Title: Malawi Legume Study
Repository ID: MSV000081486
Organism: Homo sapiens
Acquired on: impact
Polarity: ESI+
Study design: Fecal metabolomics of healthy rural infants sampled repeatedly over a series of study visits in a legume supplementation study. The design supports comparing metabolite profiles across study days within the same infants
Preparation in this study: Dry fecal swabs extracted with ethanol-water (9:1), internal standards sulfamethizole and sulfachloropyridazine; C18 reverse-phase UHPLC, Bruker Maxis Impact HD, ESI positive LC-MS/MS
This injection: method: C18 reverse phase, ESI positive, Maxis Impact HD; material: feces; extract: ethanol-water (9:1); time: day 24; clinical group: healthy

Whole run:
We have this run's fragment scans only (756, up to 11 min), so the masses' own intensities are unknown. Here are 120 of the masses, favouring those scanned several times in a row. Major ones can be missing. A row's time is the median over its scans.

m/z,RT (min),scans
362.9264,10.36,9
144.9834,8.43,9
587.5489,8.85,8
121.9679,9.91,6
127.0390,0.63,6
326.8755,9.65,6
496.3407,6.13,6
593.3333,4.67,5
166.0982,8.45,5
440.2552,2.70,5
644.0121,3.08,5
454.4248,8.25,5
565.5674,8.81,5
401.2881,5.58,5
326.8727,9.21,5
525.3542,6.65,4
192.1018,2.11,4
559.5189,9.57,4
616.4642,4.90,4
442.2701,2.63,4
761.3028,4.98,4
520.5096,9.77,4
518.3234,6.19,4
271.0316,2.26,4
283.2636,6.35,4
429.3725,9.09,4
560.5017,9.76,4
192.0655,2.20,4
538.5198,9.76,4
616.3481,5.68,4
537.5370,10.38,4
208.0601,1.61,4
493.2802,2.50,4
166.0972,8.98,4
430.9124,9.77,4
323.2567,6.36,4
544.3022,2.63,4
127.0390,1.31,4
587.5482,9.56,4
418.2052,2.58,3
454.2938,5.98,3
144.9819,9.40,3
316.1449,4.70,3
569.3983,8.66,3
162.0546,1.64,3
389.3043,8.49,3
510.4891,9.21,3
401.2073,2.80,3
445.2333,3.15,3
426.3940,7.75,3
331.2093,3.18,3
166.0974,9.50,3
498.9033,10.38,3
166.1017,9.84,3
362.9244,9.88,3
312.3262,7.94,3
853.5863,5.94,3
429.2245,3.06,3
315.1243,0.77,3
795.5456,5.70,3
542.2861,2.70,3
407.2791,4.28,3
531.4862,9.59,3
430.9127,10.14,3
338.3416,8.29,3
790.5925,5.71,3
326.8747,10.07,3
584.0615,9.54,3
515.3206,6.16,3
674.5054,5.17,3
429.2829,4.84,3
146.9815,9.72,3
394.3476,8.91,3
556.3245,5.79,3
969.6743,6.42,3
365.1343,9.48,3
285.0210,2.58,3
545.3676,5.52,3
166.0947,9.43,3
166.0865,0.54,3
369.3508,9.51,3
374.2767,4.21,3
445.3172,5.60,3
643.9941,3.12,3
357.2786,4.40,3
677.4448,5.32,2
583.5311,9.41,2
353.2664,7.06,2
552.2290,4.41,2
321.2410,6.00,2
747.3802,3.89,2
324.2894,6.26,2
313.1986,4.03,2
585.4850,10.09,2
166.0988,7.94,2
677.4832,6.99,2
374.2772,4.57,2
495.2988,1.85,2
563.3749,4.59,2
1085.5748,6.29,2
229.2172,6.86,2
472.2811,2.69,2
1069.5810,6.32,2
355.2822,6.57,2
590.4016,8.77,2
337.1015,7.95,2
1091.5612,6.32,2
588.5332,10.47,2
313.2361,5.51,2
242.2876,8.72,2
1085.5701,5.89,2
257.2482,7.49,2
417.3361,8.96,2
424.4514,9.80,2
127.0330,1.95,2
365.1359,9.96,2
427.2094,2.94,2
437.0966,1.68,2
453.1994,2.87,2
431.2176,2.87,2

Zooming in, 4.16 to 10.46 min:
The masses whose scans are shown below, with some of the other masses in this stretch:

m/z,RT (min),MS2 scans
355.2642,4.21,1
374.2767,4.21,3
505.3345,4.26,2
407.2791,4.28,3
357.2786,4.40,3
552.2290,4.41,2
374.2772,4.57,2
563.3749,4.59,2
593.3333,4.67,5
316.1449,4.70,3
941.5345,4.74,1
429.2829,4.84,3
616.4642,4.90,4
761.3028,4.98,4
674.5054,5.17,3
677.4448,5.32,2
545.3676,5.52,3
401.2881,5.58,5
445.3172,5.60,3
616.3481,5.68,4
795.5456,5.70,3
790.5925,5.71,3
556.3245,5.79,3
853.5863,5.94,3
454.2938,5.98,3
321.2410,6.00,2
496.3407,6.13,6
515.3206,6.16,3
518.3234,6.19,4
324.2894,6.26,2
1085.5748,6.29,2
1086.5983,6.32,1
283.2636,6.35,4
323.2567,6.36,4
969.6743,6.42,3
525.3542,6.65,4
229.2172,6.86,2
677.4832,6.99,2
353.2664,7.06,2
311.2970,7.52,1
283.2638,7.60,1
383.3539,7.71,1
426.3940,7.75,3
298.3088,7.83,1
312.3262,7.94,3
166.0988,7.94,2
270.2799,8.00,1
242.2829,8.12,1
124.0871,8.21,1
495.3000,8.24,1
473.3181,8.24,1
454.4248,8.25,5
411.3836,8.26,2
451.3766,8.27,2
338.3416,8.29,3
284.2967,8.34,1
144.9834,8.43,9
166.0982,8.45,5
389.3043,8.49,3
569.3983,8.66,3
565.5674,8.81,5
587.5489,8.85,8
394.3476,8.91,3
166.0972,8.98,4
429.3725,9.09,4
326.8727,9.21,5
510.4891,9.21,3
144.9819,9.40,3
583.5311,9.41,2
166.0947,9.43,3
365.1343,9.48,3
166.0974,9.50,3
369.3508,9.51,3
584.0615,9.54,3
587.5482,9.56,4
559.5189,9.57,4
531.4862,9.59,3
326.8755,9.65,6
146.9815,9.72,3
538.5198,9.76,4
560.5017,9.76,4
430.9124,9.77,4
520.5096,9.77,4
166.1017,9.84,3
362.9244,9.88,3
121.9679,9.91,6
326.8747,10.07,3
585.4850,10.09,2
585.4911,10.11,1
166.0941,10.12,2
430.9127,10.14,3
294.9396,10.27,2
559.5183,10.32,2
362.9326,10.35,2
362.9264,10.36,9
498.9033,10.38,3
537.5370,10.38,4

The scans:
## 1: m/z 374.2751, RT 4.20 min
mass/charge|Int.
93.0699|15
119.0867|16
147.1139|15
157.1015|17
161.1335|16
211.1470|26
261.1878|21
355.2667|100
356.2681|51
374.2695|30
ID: Fragments with one fitting formula: 161.1335 C12H17+, 157.1015 C12H13+, 119.0867 C9H11+, 93.0699 C7H9+.

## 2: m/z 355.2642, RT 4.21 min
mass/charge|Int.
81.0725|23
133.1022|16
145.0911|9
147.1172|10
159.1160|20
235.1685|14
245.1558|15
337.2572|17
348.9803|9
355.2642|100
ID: Ion formula probably C24H35O2+.

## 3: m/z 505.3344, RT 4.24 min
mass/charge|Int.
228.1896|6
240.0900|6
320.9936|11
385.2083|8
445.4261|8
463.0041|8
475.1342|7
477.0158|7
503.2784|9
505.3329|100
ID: Ion formula C24H50NaO9+; adduct and structure open. Another ion of the same compound would help confirm this.

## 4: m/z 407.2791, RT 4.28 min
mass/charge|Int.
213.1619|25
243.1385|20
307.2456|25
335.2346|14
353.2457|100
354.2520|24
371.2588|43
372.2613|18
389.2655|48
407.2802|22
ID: Ion formula C24H39O5+; adduct and structure open. A better scan would help confirm this. Confidence 0.97.
Assigned peaks:
  307.2456 = C16H35O5+
  335.2346 = C24H31O+
  353.2457 = C24H33O2+
  371.2588 = C24H35O3+
  407.2802 = precursor

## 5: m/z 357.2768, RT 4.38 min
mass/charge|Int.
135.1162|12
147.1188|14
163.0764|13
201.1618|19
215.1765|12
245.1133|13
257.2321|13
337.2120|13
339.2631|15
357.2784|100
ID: Ion formula C24H37O2+; adduct and structure open. A better scan would help confirm this.

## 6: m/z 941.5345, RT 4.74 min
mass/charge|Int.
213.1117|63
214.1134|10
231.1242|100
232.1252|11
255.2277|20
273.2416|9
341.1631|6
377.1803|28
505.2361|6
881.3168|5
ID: Likely formula C45H80O20 ([M+H]+, ion C45H81O20+). Confidence 0.84.
Assigned peaks:
  213.1117 = C11H17O4+
  231.1242 = C11H19O5+
  273.2416 = C16H33O3+
  377.1803 = C17H29O9+
  505.2361 = C34H33O4+

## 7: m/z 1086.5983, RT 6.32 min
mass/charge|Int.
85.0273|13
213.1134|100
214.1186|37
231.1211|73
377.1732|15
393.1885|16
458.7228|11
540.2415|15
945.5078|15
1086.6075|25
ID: Likely formula C51H88O23 ([M+NH4]+, ion C51H92NO23+). A better scan would help confirm this. Confidence 0.90.
Assigned peaks:
  85.0273 = C4H5O2+
  213.1134 = C11H17O4+
  231.1211 = C11H19O5+
  377.1732 = C24H25O4+
  393.1885 = C21H29O7+
  1086.6075 = precursor

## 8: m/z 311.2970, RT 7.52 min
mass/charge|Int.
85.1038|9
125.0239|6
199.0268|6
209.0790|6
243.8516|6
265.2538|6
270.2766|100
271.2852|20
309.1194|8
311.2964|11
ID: Ion formula C20H39O2+; adduct and structure open. A better scan would help confirm this. Some main peaks are unassigned, so the spectrum may be mixed.

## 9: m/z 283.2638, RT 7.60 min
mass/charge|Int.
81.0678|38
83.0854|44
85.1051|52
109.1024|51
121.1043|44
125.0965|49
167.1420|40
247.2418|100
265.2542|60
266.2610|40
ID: Ion formula C18H35O2+; adduct and structure open.

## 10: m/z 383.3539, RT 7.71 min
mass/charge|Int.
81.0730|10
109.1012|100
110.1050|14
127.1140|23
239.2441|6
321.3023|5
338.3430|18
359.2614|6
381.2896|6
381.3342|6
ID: Ion formula C24H47O3+; adduct and structure open. A better scan would help confirm this. Confidence 0.94.
Assigned peaks:
  109.1012 = C8H13+

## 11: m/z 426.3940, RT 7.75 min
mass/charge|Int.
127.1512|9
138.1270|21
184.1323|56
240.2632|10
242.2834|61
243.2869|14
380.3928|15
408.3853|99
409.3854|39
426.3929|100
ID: Ion formula C26H52NO3+; adduct and structure open. A better scan would help confirm this. Confidence 0.96.
Assigned peaks:
  138.1270 = C9H16N+
  184.1323 = C10H18NO2+
  242.2834 = C16H36N+
  408.3853 = C26H50NO2+
  426.3929 = precursor

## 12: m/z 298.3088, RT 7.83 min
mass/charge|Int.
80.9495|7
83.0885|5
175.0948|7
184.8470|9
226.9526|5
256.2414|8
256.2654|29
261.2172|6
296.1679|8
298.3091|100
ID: Ion formula C19H40NO+; adduct and structure open. A better scan would help confirm this.

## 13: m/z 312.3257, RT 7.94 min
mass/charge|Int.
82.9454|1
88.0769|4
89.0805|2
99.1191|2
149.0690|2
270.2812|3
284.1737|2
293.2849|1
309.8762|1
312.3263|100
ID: Ion formula probably C20H42NO+.

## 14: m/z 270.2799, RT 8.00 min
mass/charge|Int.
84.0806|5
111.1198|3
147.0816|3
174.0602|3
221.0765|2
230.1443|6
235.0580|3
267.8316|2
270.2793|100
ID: Ion formula probably C17H36NO+.

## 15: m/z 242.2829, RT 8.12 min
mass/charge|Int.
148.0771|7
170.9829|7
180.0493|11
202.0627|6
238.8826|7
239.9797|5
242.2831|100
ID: Ion formula probably C16H36N+. A better scan would help confirm this.

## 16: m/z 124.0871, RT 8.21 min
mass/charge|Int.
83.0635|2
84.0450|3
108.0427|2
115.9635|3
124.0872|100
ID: Ion formula probably C6H10N3+.

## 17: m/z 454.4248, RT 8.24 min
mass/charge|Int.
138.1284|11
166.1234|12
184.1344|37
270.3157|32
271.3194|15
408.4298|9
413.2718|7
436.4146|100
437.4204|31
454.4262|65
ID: [M+H]+ of C28H55NO3; a weak lead is 10-(octadecylamino)-10-oxodecanoic acid, CCCCCCCCCCCCCCCCCCNC(=O)CCCCCCCCC(=O)O or something close to it. Confidence 0.65.
Assigned peaks:
  138.1284 = C9H16N+
  166.1234 = C10H16NO+
  184.1344 = C10H18NO2+
  270.3157 = C18H40N+
  436.4146 = C28H54NO2+
  454.4262 = precursor

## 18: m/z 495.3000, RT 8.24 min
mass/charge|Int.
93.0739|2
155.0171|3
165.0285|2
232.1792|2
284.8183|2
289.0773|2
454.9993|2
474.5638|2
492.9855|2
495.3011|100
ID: Ion formula C29H45NaO3P+; adduct and structure open. Another ion of the same compound would help confirm this.

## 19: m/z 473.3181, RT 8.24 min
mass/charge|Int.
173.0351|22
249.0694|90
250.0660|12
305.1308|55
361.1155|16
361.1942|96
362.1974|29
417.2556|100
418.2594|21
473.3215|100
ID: Likely formula C29H45O3P ([M+H]+, ion C29H46O3P+). Confidence 0.89. Class: Benzene and substituted derivatives.
Assigned peaks:
  173.0351 = C7H10O3P+
  305.1308 = C17H22O3P+
  361.1942 = C21H30O3P+
  417.2556 = C25H38O3P+
  473.3215 = precursor
Ranked candidates for C29H45O3P [M+H]+:
  CC(C)(C)c1ccc(OP(C)(=O)Oc2ccc(C(C)(C)C)cc2C(C)(C)C)c(C(C)(C)C)c1, p=25%
  bis(2,4-ditert-butylphenyl) methyl phosphite, COP(Oc1ccc(C(C)(C)C)cc1C(C)(C)C)Oc1ccc(C(C)(C)C)cc1C(C)(C)C, p=14%
  Cc1cc(C(C)(C)C)c(OP(O)Oc2ccc(C(C)(C)C)cc2C(C)(C)C)c(C(C)(C)C)c1, p=11%
  not listed, p=50%

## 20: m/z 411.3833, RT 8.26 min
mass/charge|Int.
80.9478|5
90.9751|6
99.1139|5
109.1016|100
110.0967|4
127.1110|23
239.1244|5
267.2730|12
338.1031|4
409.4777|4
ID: Likely formula C26H50O3 ([M+H]+, ion C26H51O3+). A better scan would help confirm this. Confidence 0.73.
Assigned peaks:
  109.1016 = C8H13+
  127.1110 = C8H15O+

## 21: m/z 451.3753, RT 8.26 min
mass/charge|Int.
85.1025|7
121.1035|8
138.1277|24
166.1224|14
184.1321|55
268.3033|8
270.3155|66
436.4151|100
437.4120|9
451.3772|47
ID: Ion formula probably C26H52NaO4+. Another ion of the same compound would help confirm this. Some main peaks are unassigned, so the spectrum may be mixed.

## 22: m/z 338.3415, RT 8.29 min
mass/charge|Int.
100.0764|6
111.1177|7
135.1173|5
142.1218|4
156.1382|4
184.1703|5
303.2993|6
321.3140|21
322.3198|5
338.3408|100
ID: A weak lead: FA 22:1 amide, C22H43NO, [M+H]+. Confidence 0.53.
Assigned peaks:
  100.0764 = C5H10NO+
  111.1177 = C8H15+
  135.1173 = C10H15+
  142.1218 = C8H16NO+
  156.1382 = C9H18NO+
  184.1703 = C11H22NO+
  321.3140 = C22H41O+
  338.3408 = precursor

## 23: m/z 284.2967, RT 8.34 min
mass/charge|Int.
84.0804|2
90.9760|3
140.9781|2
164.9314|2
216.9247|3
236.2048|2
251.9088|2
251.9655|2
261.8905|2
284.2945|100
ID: Ion formula probably C18H38NO+. A better scan would help confirm this.

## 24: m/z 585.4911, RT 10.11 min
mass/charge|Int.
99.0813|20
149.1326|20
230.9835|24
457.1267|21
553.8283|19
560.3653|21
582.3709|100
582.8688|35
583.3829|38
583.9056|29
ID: Ion formula probably C36H66NaO4+. A better scan would help confirm this. Some main peaks are unassigned, so the spectrum may be mixed.

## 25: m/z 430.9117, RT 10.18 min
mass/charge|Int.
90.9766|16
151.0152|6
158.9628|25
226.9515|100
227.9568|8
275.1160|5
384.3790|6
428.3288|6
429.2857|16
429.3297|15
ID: Likely salt cluster ion. Confidence 0.80.

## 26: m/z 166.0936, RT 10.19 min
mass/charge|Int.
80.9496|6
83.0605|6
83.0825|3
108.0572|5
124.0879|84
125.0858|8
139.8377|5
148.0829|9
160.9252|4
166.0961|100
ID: Ion formula probably C10H13O2+. What was isolated is the M+1 isotope of that ion. Confidence 0.61.

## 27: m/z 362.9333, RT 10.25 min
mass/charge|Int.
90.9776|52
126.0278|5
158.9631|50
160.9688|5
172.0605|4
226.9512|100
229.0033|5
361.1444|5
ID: Likely salt cluster ion: C2H9O10SNa6+. Confidence 0.97.

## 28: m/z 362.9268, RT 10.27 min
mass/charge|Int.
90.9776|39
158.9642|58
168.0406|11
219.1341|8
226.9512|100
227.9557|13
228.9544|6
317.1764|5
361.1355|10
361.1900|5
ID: Likely salt cluster ion. Confidence 0.80.

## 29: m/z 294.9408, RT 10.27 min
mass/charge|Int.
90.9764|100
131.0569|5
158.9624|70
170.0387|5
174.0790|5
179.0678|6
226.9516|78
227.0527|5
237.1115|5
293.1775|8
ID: Likely salt cluster ion. Confidence 0.97.

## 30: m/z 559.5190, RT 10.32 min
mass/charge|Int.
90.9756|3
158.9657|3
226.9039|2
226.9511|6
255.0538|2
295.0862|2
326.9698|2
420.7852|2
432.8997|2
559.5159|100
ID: Ion formula probably C34H68N2NaO2+. Another ion of the same compound would help confirm this.

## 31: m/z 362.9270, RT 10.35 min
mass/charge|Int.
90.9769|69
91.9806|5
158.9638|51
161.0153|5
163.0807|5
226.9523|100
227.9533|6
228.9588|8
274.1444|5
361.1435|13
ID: Likely salt cluster ion. Confidence 0.80.

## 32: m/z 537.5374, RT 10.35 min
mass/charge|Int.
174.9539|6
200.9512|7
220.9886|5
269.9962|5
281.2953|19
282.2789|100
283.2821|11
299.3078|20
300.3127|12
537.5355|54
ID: [M+H]+ of C34H68N2O2; a weak lead is N-[2-(hexadecanoylamino)ethyl]hexadecanamide, CCCCCCCCCCCCCCCC(=O)NCCNC(=O)CCCCCCCCCCCCCCC or something close to it. A better scan would help confirm this. Confidence 0.53.
Assigned peaks:
  281.2953 = C18H37N2+
  282.2789 = C18H36NO+
  299.3078 = C18H39N2O+
  537.5355 = precursor

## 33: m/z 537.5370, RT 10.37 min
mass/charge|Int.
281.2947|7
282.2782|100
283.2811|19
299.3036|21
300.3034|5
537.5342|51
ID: [M+H]+ of C34H68N2O2; a weak lead is N-[2-(hexadecanoylamino)ethyl]hexadecanamide, CCCCCCCCCCCCCCCC(=O)NCCNC(=O)CCCCCCCCCCCCCCC or something close to it. Confidence 0.59. Class: Fatty Acyls. A better scan would help confirm this.
Assigned peaks:
  281.2947 = C18H37N2+
  282.2782 = C18H36NO+
  299.3036 = C18H39N2O+
  537.5342 = precursor

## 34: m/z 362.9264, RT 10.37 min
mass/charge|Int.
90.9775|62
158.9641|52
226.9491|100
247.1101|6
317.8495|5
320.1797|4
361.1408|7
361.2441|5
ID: Likely salt cluster ion. Confidence 0.80.

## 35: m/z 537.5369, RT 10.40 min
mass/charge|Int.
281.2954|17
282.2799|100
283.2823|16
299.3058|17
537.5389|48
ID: [M+H]+ of C34H68N2O2; a weak lead is N-[2-(hexadecanoylamino)ethyl]hexadecanamide, CCCCCCCCCCCCCCCC(=O)NCCNC(=O)CCCCCCCCCCCCCCC or something close to it. Confidence 0.68.
Assigned peaks:
  281.2954 = C18H37N2+
  282.2799 = C18H36NO+
  299.3058 = C18H39N2O+
  537.5389 = precursor

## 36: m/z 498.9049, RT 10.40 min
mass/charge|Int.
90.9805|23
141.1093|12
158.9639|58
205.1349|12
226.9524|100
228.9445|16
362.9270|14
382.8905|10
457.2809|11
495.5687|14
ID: Likely salt cluster ion. A better scan would help confirm this. Confidence 0.84.

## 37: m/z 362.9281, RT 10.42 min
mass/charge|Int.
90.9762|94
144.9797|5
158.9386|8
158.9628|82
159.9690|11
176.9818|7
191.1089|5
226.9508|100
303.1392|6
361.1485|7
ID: Likely salt cluster ion. Confidence 0.80.

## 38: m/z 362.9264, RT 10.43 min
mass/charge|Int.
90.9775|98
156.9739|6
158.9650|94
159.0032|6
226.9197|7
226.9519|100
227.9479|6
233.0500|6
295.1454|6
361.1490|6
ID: Likely salt cluster ion. Confidence 0.80.

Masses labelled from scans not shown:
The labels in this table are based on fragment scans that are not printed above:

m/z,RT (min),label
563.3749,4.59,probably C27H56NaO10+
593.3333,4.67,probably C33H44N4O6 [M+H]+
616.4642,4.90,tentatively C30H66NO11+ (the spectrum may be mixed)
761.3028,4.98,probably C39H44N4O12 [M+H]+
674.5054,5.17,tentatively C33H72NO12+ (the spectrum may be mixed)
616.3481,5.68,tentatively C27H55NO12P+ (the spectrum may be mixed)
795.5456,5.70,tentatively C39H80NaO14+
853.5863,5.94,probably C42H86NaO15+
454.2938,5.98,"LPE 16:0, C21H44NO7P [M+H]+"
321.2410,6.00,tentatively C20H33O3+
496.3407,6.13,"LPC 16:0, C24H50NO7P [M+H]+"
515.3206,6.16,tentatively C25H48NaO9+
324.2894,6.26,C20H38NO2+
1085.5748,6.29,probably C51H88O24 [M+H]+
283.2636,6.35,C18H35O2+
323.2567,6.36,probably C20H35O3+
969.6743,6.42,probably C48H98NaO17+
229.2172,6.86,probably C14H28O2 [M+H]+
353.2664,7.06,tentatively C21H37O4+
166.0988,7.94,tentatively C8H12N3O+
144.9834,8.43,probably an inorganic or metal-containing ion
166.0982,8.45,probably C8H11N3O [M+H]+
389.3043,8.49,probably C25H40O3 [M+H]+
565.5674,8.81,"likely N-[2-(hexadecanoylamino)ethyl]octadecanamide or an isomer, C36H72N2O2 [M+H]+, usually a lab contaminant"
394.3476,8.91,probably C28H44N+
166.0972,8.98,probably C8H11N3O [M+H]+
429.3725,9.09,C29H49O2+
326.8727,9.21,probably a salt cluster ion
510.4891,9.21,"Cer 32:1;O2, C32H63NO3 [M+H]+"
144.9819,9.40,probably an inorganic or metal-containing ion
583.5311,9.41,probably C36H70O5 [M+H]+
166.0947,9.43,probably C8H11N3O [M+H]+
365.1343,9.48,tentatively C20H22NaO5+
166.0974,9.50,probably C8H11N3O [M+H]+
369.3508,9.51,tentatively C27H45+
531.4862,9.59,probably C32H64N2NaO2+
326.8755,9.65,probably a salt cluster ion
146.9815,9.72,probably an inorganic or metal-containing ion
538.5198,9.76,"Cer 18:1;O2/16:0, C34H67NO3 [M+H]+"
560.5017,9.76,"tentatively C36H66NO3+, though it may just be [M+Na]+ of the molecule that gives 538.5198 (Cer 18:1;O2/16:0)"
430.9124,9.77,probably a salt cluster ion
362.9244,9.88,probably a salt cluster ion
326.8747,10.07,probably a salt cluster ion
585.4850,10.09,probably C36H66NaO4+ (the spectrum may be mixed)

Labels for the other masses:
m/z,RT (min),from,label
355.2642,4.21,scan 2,tentatively C24H35O2+
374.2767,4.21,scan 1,unknown
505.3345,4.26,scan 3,probably C24H50NaO9+
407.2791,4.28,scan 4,probably C24H39O5+
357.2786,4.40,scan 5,probably C24H37O2+
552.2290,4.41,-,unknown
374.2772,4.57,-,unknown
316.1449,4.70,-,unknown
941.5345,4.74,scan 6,probably C45H80O20 [M+H]+
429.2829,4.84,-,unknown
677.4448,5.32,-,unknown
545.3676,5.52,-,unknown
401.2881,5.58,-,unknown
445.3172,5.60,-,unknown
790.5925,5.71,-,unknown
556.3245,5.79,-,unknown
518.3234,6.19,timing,probably [M+Na]+ of the molecule that gives 496.3407 (LPC 16:0)
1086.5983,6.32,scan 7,probably C51H88O23 [M+NH4]+
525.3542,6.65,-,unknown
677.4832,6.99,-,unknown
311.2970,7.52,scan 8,probably C20H39O2+ (the spectrum may be mixed)
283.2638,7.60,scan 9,probably C18H35O2+
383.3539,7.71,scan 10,probably C24H47O3+
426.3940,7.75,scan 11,probably C26H52NO3+
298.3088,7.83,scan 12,probably C19H40NO+
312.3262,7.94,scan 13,tentatively C20H42NO+
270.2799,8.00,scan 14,tentatively C17H36NO+
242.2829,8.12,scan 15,tentatively C16H36N+
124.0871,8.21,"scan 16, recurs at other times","tentatively C6H10N3+ (perhaps background, or a peak's tail)"
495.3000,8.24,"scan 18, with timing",probably [M+Na]+ of the molecule that gives 473.3181 (C29H45O3P)
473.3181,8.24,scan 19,probably C29H45O3P [M+H]+
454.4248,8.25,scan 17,"tentatively 10-(octadecylamino)-10-oxodecanoic acid or an isomer, C28H55NO3 [M+H]+, usually a lab contaminant"
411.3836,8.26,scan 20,probably C26H50O3 [M+H]+
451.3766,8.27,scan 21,tentatively C26H52NaO4+ (the spectrum may be mixed)
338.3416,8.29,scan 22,"tentatively FA 22:1 amide, C22H43NO [M+H]+, usually a lab contaminant"
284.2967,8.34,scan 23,tentatively C18H38NO+
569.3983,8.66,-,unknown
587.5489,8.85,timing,"probably [M+Na]+ of the molecule that gives 565.5674 (likely N-[2-(hexadecanoylamino)ethyl]octadecanamide or an isomer), usually a lab contaminant"
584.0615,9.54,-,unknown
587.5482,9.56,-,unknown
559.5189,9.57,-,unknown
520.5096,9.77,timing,probably [M+H-H2O]+ of the molecule that gives 538.5198 (Cer 18:1;O2/16:0)
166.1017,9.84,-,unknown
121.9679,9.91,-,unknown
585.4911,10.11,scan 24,tentatively C36H66NaO4+ (the spectrum may be mixed)
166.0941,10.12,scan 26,perhaps an isotope peak of C10H13O2+
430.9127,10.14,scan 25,probably a salt cluster ion
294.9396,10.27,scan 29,probably a salt cluster ion
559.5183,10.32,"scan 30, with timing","probably [M+Na]+ of the molecule that gives 537.5370 (tentatively N-[2-(hexadecanoylamino)ethyl]hexadecanamide or an isomer), usually a lab contaminant"
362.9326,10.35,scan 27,probably a salt cluster ion
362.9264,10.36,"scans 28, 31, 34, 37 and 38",probably a salt cluster ion
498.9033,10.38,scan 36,probably a salt cluster ion
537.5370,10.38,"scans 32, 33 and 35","tentatively N-[2-(hexadecanoylamino)ethyl]hexadecanamide or an isomer, C34H68N2O2 [M+H]+, usually a lab contaminant"

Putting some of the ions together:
- At 6.13 min, 2 masses probably come from one molecule, LPC 16:0 (C24H50NO7P): 496.3407 [M+H]+ and 518.3234 [M+Na]+.
- At 8.24 min, 2 masses probably come from one molecule, C29H45O3P: 473.3181 [M+H]+ and 495.3000 [M+Na]+.
- At 8.81 min, 2 masses probably come from one molecule, likely N-[2-(hexadecanoylamino)ethyl]octadecanamide or an isomer (C36H72N2O2), usually a lab contaminant: 565.5674 [M+H]+ and 587.5489 [M+Na]+.
- At 9.76 min, 2 masses probably come from one molecule, Cer 18:1;O2/16:0 (C34H67NO3): 538.5198 [M+H]+ and 520.5096 [M+H-H2O]+.
- At 10.38 min, 2 masses probably come from one molecule, tentatively N-[2-(hexadecanoylamino)ethyl]hexadecanamide or an isomer (C34H68N2O2), usually a lab contaminant: 537.5370 [M+H]+ and 559.5183 [M+Na]+.